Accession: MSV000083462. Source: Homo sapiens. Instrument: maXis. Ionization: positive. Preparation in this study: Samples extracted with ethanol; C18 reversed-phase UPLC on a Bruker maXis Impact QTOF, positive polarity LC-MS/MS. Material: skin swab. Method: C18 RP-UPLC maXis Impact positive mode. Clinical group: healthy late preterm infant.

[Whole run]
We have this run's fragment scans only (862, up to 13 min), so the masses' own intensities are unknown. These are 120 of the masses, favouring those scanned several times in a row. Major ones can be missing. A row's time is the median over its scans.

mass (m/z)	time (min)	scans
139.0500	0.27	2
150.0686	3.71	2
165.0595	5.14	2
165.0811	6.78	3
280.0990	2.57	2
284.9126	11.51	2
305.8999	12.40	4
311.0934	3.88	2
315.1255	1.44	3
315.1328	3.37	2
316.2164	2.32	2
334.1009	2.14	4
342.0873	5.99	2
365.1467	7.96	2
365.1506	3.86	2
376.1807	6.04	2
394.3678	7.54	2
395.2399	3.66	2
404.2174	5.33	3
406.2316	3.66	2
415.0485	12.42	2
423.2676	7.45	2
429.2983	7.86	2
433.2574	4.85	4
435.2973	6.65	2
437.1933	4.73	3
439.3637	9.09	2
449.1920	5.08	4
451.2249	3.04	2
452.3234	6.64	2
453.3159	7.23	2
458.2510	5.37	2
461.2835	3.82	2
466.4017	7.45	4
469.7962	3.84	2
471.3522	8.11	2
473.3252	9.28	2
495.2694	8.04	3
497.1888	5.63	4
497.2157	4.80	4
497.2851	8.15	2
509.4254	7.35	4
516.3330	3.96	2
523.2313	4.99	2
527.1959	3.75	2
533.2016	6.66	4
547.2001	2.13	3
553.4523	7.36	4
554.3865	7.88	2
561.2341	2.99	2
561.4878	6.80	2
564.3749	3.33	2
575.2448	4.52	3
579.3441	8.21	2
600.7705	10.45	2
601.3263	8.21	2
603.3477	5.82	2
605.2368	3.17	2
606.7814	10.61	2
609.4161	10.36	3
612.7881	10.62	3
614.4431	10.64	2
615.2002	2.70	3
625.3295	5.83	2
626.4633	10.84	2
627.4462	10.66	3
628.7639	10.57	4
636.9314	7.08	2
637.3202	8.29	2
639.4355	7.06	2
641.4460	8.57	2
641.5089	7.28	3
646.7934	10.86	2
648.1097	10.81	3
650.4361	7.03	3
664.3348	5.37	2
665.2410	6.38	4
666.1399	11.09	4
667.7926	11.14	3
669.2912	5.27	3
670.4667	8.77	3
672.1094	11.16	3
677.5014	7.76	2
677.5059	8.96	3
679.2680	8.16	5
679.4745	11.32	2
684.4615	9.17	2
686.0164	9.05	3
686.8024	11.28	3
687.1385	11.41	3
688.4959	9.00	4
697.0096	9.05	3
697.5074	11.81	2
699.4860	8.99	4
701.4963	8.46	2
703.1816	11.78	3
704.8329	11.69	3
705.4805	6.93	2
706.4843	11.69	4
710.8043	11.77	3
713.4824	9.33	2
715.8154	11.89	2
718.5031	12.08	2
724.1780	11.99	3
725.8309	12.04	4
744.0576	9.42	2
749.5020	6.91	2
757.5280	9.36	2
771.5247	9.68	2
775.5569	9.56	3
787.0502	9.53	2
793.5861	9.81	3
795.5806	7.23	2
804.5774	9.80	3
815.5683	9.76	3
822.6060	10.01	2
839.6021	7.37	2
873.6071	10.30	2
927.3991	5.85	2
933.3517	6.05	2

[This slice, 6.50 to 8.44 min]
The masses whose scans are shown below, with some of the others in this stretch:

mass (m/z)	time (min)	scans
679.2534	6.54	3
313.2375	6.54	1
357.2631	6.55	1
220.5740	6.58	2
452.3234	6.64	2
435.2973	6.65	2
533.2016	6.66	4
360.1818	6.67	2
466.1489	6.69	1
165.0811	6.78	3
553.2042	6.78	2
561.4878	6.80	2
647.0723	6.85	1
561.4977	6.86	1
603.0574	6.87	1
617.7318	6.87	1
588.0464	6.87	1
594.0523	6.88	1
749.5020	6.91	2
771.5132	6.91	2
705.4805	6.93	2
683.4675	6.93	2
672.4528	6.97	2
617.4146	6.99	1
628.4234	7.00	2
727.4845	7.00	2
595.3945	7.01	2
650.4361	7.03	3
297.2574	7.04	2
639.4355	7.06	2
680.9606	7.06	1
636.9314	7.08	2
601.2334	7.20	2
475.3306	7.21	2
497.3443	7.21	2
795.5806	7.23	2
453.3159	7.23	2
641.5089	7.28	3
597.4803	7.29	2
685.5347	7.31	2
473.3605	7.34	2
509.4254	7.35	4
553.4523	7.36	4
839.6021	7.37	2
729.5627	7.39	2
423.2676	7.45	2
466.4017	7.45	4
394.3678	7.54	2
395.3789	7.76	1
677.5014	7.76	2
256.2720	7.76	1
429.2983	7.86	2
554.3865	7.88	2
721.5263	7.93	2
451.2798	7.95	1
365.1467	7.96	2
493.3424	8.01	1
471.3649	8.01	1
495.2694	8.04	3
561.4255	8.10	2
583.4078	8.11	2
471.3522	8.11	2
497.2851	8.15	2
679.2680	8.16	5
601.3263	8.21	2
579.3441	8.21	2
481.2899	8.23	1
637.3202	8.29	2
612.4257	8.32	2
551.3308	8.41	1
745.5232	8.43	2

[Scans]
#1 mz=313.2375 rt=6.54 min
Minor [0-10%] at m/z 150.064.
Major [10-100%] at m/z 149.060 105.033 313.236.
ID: Ranked ion formulas (unconfirmed): C18H33O4+ 0.77. The first would be C18H32O4 as [M+H]+. Assuming C18H33O4+: assigned ions: 149.060 C9H9O2+, 105.033 C7H5O+. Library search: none.

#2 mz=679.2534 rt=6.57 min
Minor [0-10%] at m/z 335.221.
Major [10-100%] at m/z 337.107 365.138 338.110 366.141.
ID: C38H40NaO10+; most likely C19H20O5 as [2M+Na]+. No structure assigned. This ion alone may not settle the call.

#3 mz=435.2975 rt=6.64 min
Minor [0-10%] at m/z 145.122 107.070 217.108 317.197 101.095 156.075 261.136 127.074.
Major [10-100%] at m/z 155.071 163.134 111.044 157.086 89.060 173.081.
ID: Level 3: C22H42O8 | [M+H]+ | Bis[2-(2-butoxyethoxy)ethyl] hexandioate or isomer | CCCCOCCOCCOC(=O)CCCCC(=O)OCCOCCOCCCC.
Peaks: 317.197 = C16H29O6+; 261.136 = C12H21O6+; 217.108 = C10H17O5+; 173.081 = C8H13O4+; 163.134 = C8H19O3+; 157.086 = C8H13O3+; 155.071 = C8H11O3+; 145.122 = C8H17O2+; 127.074 = C7H11O2+; 111.044 = C6H7O2+; 107.070 = C4H11O3+; 101.095 = C6H13O+; 89.060 = C4H9O2+

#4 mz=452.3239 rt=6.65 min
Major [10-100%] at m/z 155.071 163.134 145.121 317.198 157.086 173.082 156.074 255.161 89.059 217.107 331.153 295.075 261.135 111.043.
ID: Comes out with scan 3, and together they fit one molecule, C22H42O8, as [M+H]+ there and [M+NH4]+ here. Tentatively Bis[2-(2-butoxyethoxy)ethyl] hexandioate, CCCCOCCOCCOC(=O)CCCCC(=O)OCCOCCOCCCC (C22H42O8, [M+NH4]+).
Possible structures for C22H42O8 [M+NH4]+ (probability): Bis[2-(2-butoxyethoxy)ethyl] hexandioate, CCCCOCCOCCOC(=O)CCCCC(=O)OCCOCCOCCCC, p=0.66; bis[2-[2-(2-methylpropoxy)ethoxy]ethyl] hexanedioate, CC(C)COCCOCCOC(=O)CCCCC(=O)OCCOCCOCC(C)C, p=0.05; not listed, p=0.29
Peaks: 217.107 = C10H17O5+; 173.082 = C8H13O4+; 163.134 = C8H19O3+; 157.086 = C8H13O3+; 155.071 = C8H11O3+; 145.121 = C8H17O2+; 111.043 = C6H7O2+; 89.059 = C4H9O2+

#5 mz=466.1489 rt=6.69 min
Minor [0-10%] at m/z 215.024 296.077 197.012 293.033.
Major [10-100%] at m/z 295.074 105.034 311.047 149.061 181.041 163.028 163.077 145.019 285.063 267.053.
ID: Ranked ion formulas (unconfirmed): C17H28N3O10S+ 0.17. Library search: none.

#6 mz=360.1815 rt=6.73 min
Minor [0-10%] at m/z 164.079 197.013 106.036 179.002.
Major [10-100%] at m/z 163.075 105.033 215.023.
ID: Tentatively Di(propylene glycol) dibenzoate, CC(COCC(C)OC(=O)c1ccccc1)OC(=O)c1ccccc1 (C20H22O5, [M+NH4]+). Likely class: Benzene and substituted derivatives.
Possible structures for C20H22O5 [M+NH4]+ (probability): Di(propylene glycol) dibenzoate, CC(COCC(C)OC(=O)c1ccccc1)OC(=O)c1ccccc1, p=0.62; 2-(2-benzoyloxypropoxy)propyl benzoate, CC(COC(=O)c1ccccc1)OCC(C)OC(=O)c1ccccc1, p=0.14; 2-(1-benzoyloxypropan-2-yloxy)propyl benzoate, CC(COC(=O)c1ccccc1)OC(C)COC(=O)c1ccccc1, p=0.06; 3-(3-benzoyloxypropoxy)propyl benzoate, O=C(OCCCOCCCOC(=O)c1ccccc1)c1ccccc1, p=0.04; not listed, p=0.14
Peaks: 163.075 = C10H11O2+; 105.033 = C7H5O+

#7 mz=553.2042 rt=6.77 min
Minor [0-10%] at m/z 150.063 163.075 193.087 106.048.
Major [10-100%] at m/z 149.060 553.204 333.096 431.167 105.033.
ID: C28H34NaO10+; most likely C28H34O10 as [M+Na]+. No structure assigned. A better scan would help confirm this.
Possible structures for C28H34O10 [M+Na]+ (probability): bis[2-(2-benzoyloxyethoxy)ethyl] hexanedioate, O=C(CCCCC(=O)OCCOCCOC(=O)c1ccccc1)OCCOCCOC(=O)c1ccccc1, p=0.26; not listed, p=0.74
Peaks: 553.204 = C28H34NaO10+ (precursor); 193.087 = C11H13O3+; 163.075 = C10H11O2+; 149.060 = C9H9O2+

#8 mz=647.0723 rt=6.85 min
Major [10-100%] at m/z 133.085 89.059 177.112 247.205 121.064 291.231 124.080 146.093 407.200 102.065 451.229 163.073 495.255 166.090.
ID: Small ions: 89.059 C4H9O2+. Possible markers: 89.059 (polyethylene glycol unit). No formula scored well. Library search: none.

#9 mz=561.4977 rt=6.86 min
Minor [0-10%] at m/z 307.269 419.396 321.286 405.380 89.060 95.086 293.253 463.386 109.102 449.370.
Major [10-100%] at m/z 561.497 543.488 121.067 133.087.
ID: Neutral losses: H2O to 543.488. Small ions: 109.102 C8H13+, 95.086 C7H11+, 89.060 C4H9O2+. Possible markers: 89.060 (polyethylene glycol unit). No formula scored well. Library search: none.

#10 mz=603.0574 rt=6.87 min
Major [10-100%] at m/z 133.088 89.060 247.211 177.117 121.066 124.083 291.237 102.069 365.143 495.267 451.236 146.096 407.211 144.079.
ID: Small ions: 89.060 C4H9O2+. Possible markers: 89.060 (polyethylene glycol unit). No formula scored well. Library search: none.

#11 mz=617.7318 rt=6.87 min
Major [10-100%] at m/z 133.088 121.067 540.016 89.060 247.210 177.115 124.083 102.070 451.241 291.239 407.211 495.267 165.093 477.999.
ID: Small ions: 89.060 C4H9O2+. Possible markers: 89.060 (polyethylene glycol unit). No formula scored well. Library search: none.

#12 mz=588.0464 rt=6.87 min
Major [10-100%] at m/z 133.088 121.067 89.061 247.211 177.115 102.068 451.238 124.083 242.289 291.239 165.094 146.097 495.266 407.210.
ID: Small ions: 89.061 C4H9O2+. Possible markers: 89.061 (polyethylene glycol unit). No formula scored well. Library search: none.

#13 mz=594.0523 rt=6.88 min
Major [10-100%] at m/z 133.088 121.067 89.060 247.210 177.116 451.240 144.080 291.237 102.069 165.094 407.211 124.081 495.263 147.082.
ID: Small ions: 89.060 C4H9O2+. Possible markers: 89.060 (polyethylene glycol unit). No formula scored well. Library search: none.

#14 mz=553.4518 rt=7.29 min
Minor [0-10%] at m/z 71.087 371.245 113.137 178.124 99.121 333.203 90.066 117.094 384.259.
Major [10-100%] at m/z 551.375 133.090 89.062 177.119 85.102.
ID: Small ions: 85.102 C6H13+, 71.087 C5H11+. No formula scored well. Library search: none.

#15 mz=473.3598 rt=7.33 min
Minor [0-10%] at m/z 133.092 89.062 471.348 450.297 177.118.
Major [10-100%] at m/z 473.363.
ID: Ion formula probably C30H49O4+. A better scan would help confirm this.

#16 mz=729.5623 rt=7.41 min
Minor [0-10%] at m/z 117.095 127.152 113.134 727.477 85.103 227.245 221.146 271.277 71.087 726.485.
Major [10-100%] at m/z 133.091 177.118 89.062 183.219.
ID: Small ions: 113.134 C8H17+, 85.103 C6H13+, 71.087 C5H11+. No formula scored well. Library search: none.

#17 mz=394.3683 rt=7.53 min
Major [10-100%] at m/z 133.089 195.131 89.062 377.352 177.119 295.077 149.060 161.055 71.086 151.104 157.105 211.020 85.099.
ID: Small ions: 89.062 C4H9O2+, 71.086 C5H11+. Possible markers: 89.062 (polyethylene glycol unit). No formula scored well. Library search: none.

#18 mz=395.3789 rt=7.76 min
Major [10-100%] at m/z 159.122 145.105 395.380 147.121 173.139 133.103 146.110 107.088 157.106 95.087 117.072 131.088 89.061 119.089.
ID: Small ions: 95.087 C7H11+, 89.061 C4H9O2+. Possible markers: 89.061 (polyethylene glycol unit). No formula scored well. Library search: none.

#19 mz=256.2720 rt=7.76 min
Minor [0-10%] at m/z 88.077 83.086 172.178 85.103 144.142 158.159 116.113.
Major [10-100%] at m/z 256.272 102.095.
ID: No formula scored well. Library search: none.

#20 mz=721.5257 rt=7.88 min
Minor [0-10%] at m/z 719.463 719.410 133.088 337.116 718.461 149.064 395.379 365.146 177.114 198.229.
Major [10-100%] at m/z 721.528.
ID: Ion formula probably C40H74NaO9+. This ion alone may not settle the call.

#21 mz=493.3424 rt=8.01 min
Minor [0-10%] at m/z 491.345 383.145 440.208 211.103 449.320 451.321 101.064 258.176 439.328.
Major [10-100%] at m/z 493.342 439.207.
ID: Ion formula probably C29H46N2NaO3+. This ion alone may not settle the call.

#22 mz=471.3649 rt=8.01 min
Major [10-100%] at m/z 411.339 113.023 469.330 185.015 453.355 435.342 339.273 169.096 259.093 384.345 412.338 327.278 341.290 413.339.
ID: Ion formula probably C27H51O6+. A better scan would help confirm this.

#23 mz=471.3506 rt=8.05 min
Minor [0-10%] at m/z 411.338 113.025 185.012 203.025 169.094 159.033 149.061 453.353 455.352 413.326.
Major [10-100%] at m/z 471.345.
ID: Ion formula probably C30H47O4+. A better scan would help confirm this.

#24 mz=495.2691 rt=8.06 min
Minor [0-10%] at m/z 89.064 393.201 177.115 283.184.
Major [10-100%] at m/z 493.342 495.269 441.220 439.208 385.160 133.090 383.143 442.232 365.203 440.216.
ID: C30H40O4P+; most likely C30H39O4P as [M+H]+. No structure assigned. A better scan would help confirm this.
Possible structures for C30H39O4P [M+H]+ (probability): tris(4-tert-butylphenyl) phosphate, CC(C)(C)c1ccc(OP(=O)(Oc2ccc(C(C)(C)C)cc2)Oc2ccc(C(C)(C)C)cc2)cc1, p=0.33; tris[4-(2-methylpropyl)phenyl] phosphate, CC(C)Cc1ccc(OP(=O)(Oc2ccc(CC(C)C)cc2)Oc2ccc(CC(C)C)cc2)cc1, p=0.10; not listed, p=0.57
Peaks: 495.269 = C30H40O4P+ (precursor); 441.220 = C26H34O4P+; 439.208 = C26H32O4P+; 385.160 = C22H26O4P+; 383.143 = C22H24O4P+

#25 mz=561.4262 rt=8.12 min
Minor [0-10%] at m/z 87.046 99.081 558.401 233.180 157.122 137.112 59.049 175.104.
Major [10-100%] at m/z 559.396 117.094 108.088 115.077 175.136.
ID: Small ions: 87.046 C4H7O2+, 59.049 C3H7O+. No formula scored well. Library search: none.

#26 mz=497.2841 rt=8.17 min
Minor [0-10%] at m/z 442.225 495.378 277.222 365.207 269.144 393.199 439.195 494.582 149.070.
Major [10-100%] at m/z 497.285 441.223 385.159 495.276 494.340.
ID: Composition C28H43NaO4P+; not identified further. This ion alone may not settle the call.

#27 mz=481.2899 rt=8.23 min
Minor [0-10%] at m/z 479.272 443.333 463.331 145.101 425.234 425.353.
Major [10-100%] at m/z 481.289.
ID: Ion formula probably C32H37N2O2+. A better scan would help confirm this.

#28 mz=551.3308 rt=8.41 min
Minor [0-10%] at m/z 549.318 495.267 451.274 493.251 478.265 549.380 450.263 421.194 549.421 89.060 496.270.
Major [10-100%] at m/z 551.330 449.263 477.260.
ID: Ion formula probably C33H44FN2O4+. A better scan would help confirm this.
Possible structures for C33H43FN2O4 [M+H]+ (probability): Cc1nc2c(cc(C3CCC(C)(C)CC3)n2C)c(-c2cc(F)c3c(c2C)CCCO3)c1C(OC(C)(C)C)C(=O)O, p=0.27; not listed, p=0.73
Peaks: 551.330 = C33H44FN2O4+ (precursor); 495.267 = C29H36FN2O4+; 493.251 = C29H34FN2O4+; 477.260 = C29H34FN2O3+; 421.194 = C25H26FN2O3+

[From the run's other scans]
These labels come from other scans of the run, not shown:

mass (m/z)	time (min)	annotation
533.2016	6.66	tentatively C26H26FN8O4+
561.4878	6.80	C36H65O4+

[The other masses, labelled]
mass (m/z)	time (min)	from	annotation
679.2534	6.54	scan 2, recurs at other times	probably C19H20O5 [2M+Na]+ (perhaps background, or a peak's tail)
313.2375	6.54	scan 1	not assigned
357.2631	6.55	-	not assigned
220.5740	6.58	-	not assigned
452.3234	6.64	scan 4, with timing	probably [M+NH4]+ of the molecule that gives 435.2973 (tentatively Bis[2-(2-butoxyethoxy)ethyl] hexandioate or an isomer), usually a lab contaminant
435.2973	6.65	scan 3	tentatively Bis[2-(2-butoxyethoxy)ethyl] hexandioate or an isomer, C22H42O8 [M+H]+, usually a lab contaminant
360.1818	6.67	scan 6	tentatively Di(propylene glycol) dibenzoate, C20H22O5 [M+NH4]+, usually a lab contaminant
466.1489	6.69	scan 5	not assigned
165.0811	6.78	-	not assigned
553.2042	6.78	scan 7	probably C28H34O10 [M+Na]+
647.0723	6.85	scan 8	not assigned
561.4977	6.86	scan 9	not assigned
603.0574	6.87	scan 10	not assigned
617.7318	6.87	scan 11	not assigned
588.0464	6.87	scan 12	not assigned
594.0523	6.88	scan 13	not assigned
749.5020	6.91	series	likely a PEG-type polymer or detergent, one of a series with steps of C2H4O
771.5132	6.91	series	likely a PEG-type polymer or detergent, one of a series with steps of C2H4O
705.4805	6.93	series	likely a PEG-type polymer or detergent, one of a series with steps of C2H4O
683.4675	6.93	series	likely a PEG-type polymer or detergent, one of a series with steps of C2H4O
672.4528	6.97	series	likely a PEG-type polymer or detergent, one of a series with steps of C2H4O
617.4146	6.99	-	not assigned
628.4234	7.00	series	likely a PEG-type polymer or detergent, one of a series with steps of C2H4O
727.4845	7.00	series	likely a PEG-type polymer or detergent, one of a series with steps of C2H4O
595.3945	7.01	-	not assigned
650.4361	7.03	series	likely a PEG-type polymer or detergent, one of a series with steps of C2H4O
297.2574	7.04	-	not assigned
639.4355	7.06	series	likely a PEG-type polymer or detergent, one of a series with steps of C2H4O
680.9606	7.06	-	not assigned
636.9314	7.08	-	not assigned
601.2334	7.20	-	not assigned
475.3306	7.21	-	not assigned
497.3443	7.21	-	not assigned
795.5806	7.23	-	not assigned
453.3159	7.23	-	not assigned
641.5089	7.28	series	likely a PEG-type polymer or detergent, one of a series with steps of C2H4O
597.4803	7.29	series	likely a PEG-type polymer or detergent, one of a series with steps of C2H4O
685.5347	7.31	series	likely a PEG-type polymer or detergent, one of a series with steps of C2H4O
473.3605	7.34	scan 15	tentatively C30H49O4+
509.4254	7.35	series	likely a PEG-type polymer or detergent, one of a series with steps of C2H4O
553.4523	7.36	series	likely a PEG-type polymer or detergent, one of a series with steps of C2H4O
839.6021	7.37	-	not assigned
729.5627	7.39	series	likely a PEG-type polymer or detergent, one of a series with steps of C2H4O
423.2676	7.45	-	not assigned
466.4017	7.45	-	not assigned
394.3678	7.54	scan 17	not assigned
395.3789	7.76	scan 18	not assigned
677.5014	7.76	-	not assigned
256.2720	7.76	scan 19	not assigned
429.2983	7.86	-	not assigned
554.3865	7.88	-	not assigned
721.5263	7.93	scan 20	tentatively C40H74NaO9+
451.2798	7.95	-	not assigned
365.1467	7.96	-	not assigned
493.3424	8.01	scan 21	tentatively C29H46N2NaO3+
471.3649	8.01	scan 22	tentatively C27H51O6+
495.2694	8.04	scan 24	probably C30H39O4P [M+H]+
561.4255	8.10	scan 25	not assigned
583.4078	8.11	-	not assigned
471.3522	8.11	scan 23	tentatively C30H47O4+
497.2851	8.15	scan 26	probably C28H43NaO4P+
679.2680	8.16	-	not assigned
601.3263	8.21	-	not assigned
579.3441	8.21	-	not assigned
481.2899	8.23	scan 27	tentatively C32H37N2O2+
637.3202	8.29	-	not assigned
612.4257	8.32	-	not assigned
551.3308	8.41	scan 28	tentatively C33H44FN2O4+
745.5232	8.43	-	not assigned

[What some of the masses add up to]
- At 6.65 min, 2 masses probably come from one molecule, tentatively Bis[2-(2-butoxyethoxy)ethyl] hexandioate or an isomer (C22H42O8), usually a lab contaminant: 435.2973 [M+H]+ and 452.3234 [M+NH4]+.